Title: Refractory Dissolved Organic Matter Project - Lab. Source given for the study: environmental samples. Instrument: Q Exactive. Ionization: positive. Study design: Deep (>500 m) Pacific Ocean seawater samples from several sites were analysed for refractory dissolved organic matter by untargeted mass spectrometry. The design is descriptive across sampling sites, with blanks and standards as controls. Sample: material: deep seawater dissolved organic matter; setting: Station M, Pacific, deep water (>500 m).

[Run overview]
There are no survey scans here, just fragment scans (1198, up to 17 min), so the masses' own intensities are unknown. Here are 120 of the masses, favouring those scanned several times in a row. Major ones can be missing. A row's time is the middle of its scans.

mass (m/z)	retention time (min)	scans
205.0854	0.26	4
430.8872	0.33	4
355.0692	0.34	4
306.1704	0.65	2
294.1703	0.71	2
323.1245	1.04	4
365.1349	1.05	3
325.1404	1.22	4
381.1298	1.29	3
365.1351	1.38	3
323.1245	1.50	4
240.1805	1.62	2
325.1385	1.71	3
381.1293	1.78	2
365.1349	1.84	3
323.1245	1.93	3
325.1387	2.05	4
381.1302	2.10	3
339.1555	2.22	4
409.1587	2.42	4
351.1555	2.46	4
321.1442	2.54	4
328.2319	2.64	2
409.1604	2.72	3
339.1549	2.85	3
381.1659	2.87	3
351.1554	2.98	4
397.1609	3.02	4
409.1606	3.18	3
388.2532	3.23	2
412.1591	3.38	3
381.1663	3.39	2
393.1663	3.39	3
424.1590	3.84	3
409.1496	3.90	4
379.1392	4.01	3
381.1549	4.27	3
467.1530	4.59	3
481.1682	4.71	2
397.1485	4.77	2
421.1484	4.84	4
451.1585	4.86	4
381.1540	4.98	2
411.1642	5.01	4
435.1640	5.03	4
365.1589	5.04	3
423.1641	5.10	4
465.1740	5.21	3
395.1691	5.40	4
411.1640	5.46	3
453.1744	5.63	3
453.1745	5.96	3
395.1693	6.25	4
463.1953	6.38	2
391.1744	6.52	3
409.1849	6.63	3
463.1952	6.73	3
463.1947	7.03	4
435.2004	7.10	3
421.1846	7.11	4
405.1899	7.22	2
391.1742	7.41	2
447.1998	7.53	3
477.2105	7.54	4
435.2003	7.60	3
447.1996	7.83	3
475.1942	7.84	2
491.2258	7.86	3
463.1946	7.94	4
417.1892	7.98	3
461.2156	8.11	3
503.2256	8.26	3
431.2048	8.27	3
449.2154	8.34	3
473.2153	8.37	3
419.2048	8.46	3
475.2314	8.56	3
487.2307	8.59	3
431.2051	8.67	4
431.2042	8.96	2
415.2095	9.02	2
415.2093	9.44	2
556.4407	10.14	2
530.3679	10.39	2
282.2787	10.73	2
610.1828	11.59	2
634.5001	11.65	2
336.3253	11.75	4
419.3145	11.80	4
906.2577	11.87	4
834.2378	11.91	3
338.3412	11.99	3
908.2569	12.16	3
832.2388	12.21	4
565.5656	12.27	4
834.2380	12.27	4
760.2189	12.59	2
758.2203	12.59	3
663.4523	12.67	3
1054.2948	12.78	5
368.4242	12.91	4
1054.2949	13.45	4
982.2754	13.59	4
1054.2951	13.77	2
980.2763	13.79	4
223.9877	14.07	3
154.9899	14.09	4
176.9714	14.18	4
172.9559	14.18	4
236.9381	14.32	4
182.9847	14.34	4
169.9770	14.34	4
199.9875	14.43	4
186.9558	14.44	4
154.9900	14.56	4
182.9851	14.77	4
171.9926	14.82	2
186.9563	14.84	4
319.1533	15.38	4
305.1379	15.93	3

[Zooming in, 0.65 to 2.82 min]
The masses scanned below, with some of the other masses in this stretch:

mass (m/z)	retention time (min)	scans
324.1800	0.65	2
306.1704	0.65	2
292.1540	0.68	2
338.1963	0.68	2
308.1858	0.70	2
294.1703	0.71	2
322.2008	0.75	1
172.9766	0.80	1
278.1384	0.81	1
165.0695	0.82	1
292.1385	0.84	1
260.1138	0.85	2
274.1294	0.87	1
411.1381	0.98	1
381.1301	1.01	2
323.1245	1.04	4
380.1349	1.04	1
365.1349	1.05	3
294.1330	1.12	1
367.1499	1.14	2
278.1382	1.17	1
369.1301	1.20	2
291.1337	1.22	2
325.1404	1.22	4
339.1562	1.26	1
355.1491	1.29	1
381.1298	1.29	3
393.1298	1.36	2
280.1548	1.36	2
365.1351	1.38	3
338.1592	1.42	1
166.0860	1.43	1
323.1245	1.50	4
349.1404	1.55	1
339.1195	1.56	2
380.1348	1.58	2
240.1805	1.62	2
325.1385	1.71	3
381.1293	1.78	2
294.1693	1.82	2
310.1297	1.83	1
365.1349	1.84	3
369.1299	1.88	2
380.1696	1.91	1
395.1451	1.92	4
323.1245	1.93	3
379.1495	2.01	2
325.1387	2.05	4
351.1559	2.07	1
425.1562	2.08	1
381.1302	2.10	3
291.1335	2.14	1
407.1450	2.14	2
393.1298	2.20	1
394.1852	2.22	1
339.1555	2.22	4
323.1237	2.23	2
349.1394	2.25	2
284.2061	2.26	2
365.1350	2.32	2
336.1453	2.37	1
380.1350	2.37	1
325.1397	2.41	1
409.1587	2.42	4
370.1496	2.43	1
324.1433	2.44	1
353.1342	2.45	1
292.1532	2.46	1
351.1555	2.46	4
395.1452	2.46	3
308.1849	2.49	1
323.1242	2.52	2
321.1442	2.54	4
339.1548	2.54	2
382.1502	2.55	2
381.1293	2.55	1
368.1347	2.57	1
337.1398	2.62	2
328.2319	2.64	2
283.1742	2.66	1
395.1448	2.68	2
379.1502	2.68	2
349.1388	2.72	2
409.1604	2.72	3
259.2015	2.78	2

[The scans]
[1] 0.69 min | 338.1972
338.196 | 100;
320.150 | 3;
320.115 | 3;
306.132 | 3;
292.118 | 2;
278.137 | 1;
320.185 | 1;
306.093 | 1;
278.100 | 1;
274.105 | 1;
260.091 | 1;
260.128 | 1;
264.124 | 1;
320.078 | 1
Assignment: Precursor loses H2O to 320.185.

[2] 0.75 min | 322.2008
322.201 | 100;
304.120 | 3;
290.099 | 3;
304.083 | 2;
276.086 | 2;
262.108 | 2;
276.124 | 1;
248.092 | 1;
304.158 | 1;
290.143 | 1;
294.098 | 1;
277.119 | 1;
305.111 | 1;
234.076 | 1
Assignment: Tentative composition C18H28NO4+. A better scan would help confirm this.

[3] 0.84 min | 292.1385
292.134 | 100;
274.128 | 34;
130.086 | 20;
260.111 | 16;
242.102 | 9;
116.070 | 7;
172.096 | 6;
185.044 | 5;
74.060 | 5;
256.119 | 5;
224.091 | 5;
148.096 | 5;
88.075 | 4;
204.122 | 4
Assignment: Precursor loses H2O to 274.128, CH4O to 260.111, C6H10O5 to 130.086. By mass alone: 172.096 C8H14NO3+, 148.096 C6H14NO3+, 130.086 C6H12NO2+, 116.070 C5H10NO2+, 74.060 C3H8NO+.

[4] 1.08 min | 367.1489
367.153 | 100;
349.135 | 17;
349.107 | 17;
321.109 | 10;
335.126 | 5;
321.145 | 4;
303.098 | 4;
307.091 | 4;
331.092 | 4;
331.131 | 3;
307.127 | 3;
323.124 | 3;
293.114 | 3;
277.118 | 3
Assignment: Precursor loses C2H4O2 to 307.127.

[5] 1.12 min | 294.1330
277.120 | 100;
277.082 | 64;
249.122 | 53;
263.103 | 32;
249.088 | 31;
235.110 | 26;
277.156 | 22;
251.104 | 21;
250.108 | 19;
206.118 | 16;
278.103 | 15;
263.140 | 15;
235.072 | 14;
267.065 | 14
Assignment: Tentative composition C15H20NO5+. The call may need more than this one scan. Much of the strong signal is not assigned to this ion.

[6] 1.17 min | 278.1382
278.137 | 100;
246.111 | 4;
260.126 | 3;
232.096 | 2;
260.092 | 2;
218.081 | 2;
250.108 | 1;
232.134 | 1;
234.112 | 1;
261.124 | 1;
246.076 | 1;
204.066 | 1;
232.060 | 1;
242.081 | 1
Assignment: Ion formula C15H20NO4+; adduct and structure open.

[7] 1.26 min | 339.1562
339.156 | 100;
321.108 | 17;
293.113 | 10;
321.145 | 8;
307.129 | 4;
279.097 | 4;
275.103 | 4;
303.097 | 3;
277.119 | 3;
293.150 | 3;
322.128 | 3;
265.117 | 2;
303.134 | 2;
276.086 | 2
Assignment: Precursor loses H2O to 321.145, CH4O to 307.129, CH2O2 to 293.150, C2H6O to 293.113.

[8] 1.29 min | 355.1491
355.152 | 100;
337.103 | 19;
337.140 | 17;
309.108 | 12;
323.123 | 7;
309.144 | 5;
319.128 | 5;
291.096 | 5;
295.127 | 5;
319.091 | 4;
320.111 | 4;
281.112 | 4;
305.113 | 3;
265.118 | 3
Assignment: Precursor loses CH4O to 323.123, 2 H2O to 319.128, CH2O2 to 309.144, C2H4O2 to 295.127.

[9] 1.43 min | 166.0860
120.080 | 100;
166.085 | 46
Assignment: Neutral formula C9H11NO2 ([M+H]+); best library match Phenylalanine, SMILES C(c1ccccc1)C(N)C(=O)O. (Organic acids and derivatives / Carboxylic acids and derivatives)

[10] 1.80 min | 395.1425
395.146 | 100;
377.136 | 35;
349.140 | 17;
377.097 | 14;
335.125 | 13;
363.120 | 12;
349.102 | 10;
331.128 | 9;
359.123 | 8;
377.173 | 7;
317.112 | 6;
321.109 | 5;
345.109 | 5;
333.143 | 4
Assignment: Reads as metal adduct ion.

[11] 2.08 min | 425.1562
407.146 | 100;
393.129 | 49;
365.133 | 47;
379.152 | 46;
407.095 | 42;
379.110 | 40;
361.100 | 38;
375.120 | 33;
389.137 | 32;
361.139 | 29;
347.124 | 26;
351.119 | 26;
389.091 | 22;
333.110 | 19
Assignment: Precursor loses H2O to 407.146, CH4O to 393.129, C2H4O2 to 365.133, CH2O2 + H2O to 361.139.

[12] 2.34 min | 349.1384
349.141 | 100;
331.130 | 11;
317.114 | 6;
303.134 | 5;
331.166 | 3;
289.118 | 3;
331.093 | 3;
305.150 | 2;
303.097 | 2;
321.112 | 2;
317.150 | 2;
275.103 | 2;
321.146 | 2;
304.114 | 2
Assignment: Precursor loses C2H6O to 303.097, C2H4O2 to 289.118.

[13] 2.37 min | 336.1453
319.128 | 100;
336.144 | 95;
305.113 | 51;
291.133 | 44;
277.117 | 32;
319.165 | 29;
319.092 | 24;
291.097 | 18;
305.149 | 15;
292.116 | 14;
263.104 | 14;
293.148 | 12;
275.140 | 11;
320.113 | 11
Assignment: Reads as metal adduct ion.

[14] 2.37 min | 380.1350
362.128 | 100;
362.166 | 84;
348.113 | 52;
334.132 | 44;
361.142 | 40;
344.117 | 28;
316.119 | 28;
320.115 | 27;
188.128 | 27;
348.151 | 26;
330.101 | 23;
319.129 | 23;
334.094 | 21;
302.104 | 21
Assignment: Precursor loses C2H6O to 334.094, CH2O2 + H2O to 316.119.

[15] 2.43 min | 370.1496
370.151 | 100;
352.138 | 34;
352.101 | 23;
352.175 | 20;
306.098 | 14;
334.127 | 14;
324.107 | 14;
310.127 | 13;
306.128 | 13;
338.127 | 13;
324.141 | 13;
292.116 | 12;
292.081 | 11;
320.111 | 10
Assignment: Precursor loses H2O to 352.138, 2 H2O to 334.127, C2H6O to 324.107, C2H4O2 to 310.127.

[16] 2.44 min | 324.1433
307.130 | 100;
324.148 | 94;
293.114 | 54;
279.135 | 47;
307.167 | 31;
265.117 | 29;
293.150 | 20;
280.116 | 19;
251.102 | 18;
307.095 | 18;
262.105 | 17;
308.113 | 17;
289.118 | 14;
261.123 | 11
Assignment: Tentative composition C16H22NO6+. The call may need more than this one scan.

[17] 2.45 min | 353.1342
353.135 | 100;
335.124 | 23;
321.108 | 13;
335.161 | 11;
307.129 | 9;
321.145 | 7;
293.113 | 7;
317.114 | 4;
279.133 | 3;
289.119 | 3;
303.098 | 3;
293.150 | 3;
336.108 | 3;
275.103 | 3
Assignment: Precursor loses H2O to 335.124, CH4O to 321.108, CH2O2 to 307.129, C2H4O2 to 293.113.

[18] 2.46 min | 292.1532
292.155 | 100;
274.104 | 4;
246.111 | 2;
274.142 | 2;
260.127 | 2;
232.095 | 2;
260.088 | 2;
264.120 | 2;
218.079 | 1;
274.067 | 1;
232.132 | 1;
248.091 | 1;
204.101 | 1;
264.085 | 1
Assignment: Precursor loses H2O to 274.142, C2H4 to 264.120, CH4O to 260.127, C2H6O to 246.111. Peaks explained: 274.142 C16H20NO3+, 260.127 C15H18NO3+, 246.111 C14H16NO3+. Ion formula C16H22NO4+; adduct and structure open.

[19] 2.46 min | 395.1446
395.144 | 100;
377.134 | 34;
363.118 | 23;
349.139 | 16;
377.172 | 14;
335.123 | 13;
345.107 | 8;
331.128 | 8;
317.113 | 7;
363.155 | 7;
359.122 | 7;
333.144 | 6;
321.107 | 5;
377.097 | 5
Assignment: Precursor loses H2O to 377.134, CH4O to 363.118, CH2O2 to 349.139, C2H4O2 to 335.123. Tentative composition C21H24NaO6+. A better scan would help confirm this.

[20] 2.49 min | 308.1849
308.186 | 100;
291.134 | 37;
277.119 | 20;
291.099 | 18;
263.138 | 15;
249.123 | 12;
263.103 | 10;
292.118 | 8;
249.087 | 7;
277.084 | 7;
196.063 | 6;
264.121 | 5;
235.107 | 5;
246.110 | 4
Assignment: Reads as metal adduct ion.

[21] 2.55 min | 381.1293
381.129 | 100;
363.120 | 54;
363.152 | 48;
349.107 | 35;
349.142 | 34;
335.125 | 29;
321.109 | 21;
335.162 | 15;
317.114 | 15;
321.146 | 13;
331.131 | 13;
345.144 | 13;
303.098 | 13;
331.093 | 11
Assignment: Not annotated.

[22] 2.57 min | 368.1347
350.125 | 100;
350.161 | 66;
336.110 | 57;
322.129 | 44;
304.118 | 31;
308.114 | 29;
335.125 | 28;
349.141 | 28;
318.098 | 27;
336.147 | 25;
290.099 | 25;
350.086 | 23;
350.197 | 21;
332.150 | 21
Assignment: Reads as metal adduct ion. A better scan would help confirm this.

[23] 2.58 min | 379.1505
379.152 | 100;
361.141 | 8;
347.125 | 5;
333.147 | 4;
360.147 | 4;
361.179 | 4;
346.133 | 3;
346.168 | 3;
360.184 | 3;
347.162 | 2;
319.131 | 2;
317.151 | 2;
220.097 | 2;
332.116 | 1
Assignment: Tentative composition C21H24NaO5+. A better scan would help confirm this.

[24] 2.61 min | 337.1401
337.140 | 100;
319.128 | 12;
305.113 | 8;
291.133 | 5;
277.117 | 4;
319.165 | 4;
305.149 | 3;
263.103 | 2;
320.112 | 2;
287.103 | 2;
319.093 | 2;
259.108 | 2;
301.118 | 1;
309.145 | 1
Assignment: Precursor loses H2O to 319.128, CH4O to 305.113, CH2O2 to 291.133, C2H4O2 to 277.117. Tentative composition C16H21N2O6+.

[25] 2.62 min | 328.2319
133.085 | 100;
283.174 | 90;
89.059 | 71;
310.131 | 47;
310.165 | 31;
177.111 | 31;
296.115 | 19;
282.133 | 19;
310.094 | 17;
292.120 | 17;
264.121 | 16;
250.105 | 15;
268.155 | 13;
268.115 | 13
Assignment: Precursor loses C2H7N to 283.174. Ion C14H34NO7+, likely [M+NH4]+ of C14H30O7; structure open.
Candidates for C14H30O7 [M+NH4]+, with the chance of each:
CCOCCOCCOCCOCCOCCOCCO 0.10
CCC(O)COCCOCCOCCOCCOCCO 0.04
other 0.86

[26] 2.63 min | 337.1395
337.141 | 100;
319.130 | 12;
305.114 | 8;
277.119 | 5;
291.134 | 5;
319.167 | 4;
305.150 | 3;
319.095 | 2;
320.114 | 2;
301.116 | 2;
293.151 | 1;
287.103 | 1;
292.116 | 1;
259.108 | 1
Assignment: Precursor loses CH2O2 to 291.134, C2H4O2 to 277.119. Candidate ion formulas, none certain: C14H26O7P+ 0.46; C19H22NaO4+ 0.12.

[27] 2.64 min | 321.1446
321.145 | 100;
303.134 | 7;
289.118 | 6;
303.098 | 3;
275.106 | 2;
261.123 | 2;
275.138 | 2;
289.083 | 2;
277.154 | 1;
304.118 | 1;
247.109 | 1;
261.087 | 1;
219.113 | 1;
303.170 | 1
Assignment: Precursor loses H2O to 303.134, CH4O to 289.118, CH2O2 to 275.138, C2H4O2 to 261.123.

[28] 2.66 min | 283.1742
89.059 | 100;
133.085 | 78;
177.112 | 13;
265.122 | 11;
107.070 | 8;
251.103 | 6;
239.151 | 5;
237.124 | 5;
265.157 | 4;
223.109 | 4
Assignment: By mass alone: 133.085 C6H13O3+, 107.070 C4H11O3+, 89.059 C4H9O2+. Commonly read as 133.085 (polyethylene glycol unit), 89.059 (polyethylene glycol unit), though other structures fit. Candidate ion formulas, none certain: C12H27O7+ 0.37. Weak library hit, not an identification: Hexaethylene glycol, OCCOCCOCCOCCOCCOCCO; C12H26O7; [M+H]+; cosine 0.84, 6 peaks.

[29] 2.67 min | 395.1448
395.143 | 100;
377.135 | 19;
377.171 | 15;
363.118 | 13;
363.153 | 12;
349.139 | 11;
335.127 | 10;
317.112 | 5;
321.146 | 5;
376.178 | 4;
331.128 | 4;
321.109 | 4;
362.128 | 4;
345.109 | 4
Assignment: Precursor loses H2O to 377.135, CH4O to 363.118, CH2O2 to 349.139, CH2O2 + H2O to 331.128. Tentative composition C21H24NaO6+. A better scan would help confirm this.

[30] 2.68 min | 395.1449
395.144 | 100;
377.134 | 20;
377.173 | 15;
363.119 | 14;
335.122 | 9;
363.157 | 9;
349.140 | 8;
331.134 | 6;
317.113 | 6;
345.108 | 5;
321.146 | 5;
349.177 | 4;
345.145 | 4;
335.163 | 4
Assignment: Precursor loses H2O to 377.134, CH2O2 to 349.140, C2H4O2 to 335.122. Tentative composition C21H24NaO6+. A better scan would help confirm this.

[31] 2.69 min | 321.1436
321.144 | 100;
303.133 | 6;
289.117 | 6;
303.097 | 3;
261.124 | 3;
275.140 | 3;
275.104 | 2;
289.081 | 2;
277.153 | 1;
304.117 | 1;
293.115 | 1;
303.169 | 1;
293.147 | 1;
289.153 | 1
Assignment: Precursor loses NH3 to 304.117, H2O to 303.133, CH4O to 289.117, CO2 to 277.153.

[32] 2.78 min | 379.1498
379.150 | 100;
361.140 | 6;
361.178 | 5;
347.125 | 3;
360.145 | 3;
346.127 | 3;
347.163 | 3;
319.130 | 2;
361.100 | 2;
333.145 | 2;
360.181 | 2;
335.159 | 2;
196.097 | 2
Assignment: Precursor loses CO2 to 335.159, CH2O2 to 333.145. Ion C21H24NaO5+, likely [M+Na]+ of C21H24O5; structure open.

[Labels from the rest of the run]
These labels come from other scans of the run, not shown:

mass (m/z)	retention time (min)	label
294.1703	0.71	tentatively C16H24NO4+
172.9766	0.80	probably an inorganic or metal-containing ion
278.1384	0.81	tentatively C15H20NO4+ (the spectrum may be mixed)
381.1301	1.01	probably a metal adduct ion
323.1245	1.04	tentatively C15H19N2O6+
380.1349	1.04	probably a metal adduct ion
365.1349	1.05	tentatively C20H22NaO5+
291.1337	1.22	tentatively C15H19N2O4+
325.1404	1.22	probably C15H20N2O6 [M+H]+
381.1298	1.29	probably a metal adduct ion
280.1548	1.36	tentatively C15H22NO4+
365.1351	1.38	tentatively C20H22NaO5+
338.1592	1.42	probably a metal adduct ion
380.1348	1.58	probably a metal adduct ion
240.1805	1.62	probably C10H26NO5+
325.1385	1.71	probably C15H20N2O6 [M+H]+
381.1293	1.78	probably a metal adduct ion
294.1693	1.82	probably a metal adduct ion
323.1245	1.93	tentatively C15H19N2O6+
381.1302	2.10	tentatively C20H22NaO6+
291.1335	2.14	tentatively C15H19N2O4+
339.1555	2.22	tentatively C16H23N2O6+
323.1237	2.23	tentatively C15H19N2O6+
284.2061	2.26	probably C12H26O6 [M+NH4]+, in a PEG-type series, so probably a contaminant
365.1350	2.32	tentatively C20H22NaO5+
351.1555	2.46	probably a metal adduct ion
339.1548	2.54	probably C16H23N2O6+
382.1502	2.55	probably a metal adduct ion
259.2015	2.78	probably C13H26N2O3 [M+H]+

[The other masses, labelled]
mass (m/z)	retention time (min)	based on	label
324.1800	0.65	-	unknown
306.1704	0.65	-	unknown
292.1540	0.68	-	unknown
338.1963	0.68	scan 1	unknown
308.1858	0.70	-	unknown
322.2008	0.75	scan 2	tentatively C18H28NO4+
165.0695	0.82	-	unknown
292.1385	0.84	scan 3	unknown
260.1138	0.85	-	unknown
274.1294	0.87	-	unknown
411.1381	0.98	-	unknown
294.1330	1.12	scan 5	tentatively C15H20NO5+ (the spectrum may be mixed)
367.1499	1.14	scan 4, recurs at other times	unknown (perhaps background, or a peak's tail)
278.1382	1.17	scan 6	C15H20NO4+
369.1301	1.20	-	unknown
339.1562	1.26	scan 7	unknown
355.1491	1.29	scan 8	unknown
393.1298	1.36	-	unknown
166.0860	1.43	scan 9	putatively Phenylalanine, C9H11NO2 [M+H]+
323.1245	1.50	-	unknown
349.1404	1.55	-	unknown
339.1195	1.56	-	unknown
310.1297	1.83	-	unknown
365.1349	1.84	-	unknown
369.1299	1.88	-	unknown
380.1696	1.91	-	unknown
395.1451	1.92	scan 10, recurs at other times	probably a metal adduct ion (perhaps background, or a peak's tail)
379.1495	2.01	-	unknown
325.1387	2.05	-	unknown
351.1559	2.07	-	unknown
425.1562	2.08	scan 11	unknown
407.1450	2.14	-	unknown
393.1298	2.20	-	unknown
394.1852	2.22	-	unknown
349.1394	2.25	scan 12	unknown
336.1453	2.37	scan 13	probably a metal adduct ion
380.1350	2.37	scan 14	unknown
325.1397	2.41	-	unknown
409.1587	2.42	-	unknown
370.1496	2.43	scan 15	unknown
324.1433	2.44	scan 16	tentatively C16H22NO6+
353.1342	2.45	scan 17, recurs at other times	unknown (perhaps background, or a peak's tail)
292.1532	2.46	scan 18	probably C16H22NO4+
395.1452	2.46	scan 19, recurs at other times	tentatively C21H24NaO6+ (perhaps background, or a peak's tail)
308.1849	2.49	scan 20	probably a metal adduct ion
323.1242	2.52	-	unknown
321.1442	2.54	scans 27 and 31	unknown
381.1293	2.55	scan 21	unknown
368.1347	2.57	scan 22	probably a metal adduct ion
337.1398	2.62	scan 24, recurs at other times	tentatively C16H21N2O6+ (perhaps background, or a peak's tail)
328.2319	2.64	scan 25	probably C14H30O7 [M+NH4]+, in a PEG-type series, so probably a contaminant
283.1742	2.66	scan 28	unknown
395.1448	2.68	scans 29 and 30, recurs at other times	tentatively C21H24NaO6+ (perhaps background, or a peak's tail)
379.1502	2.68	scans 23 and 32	probably C21H24O5 [M+Na]+
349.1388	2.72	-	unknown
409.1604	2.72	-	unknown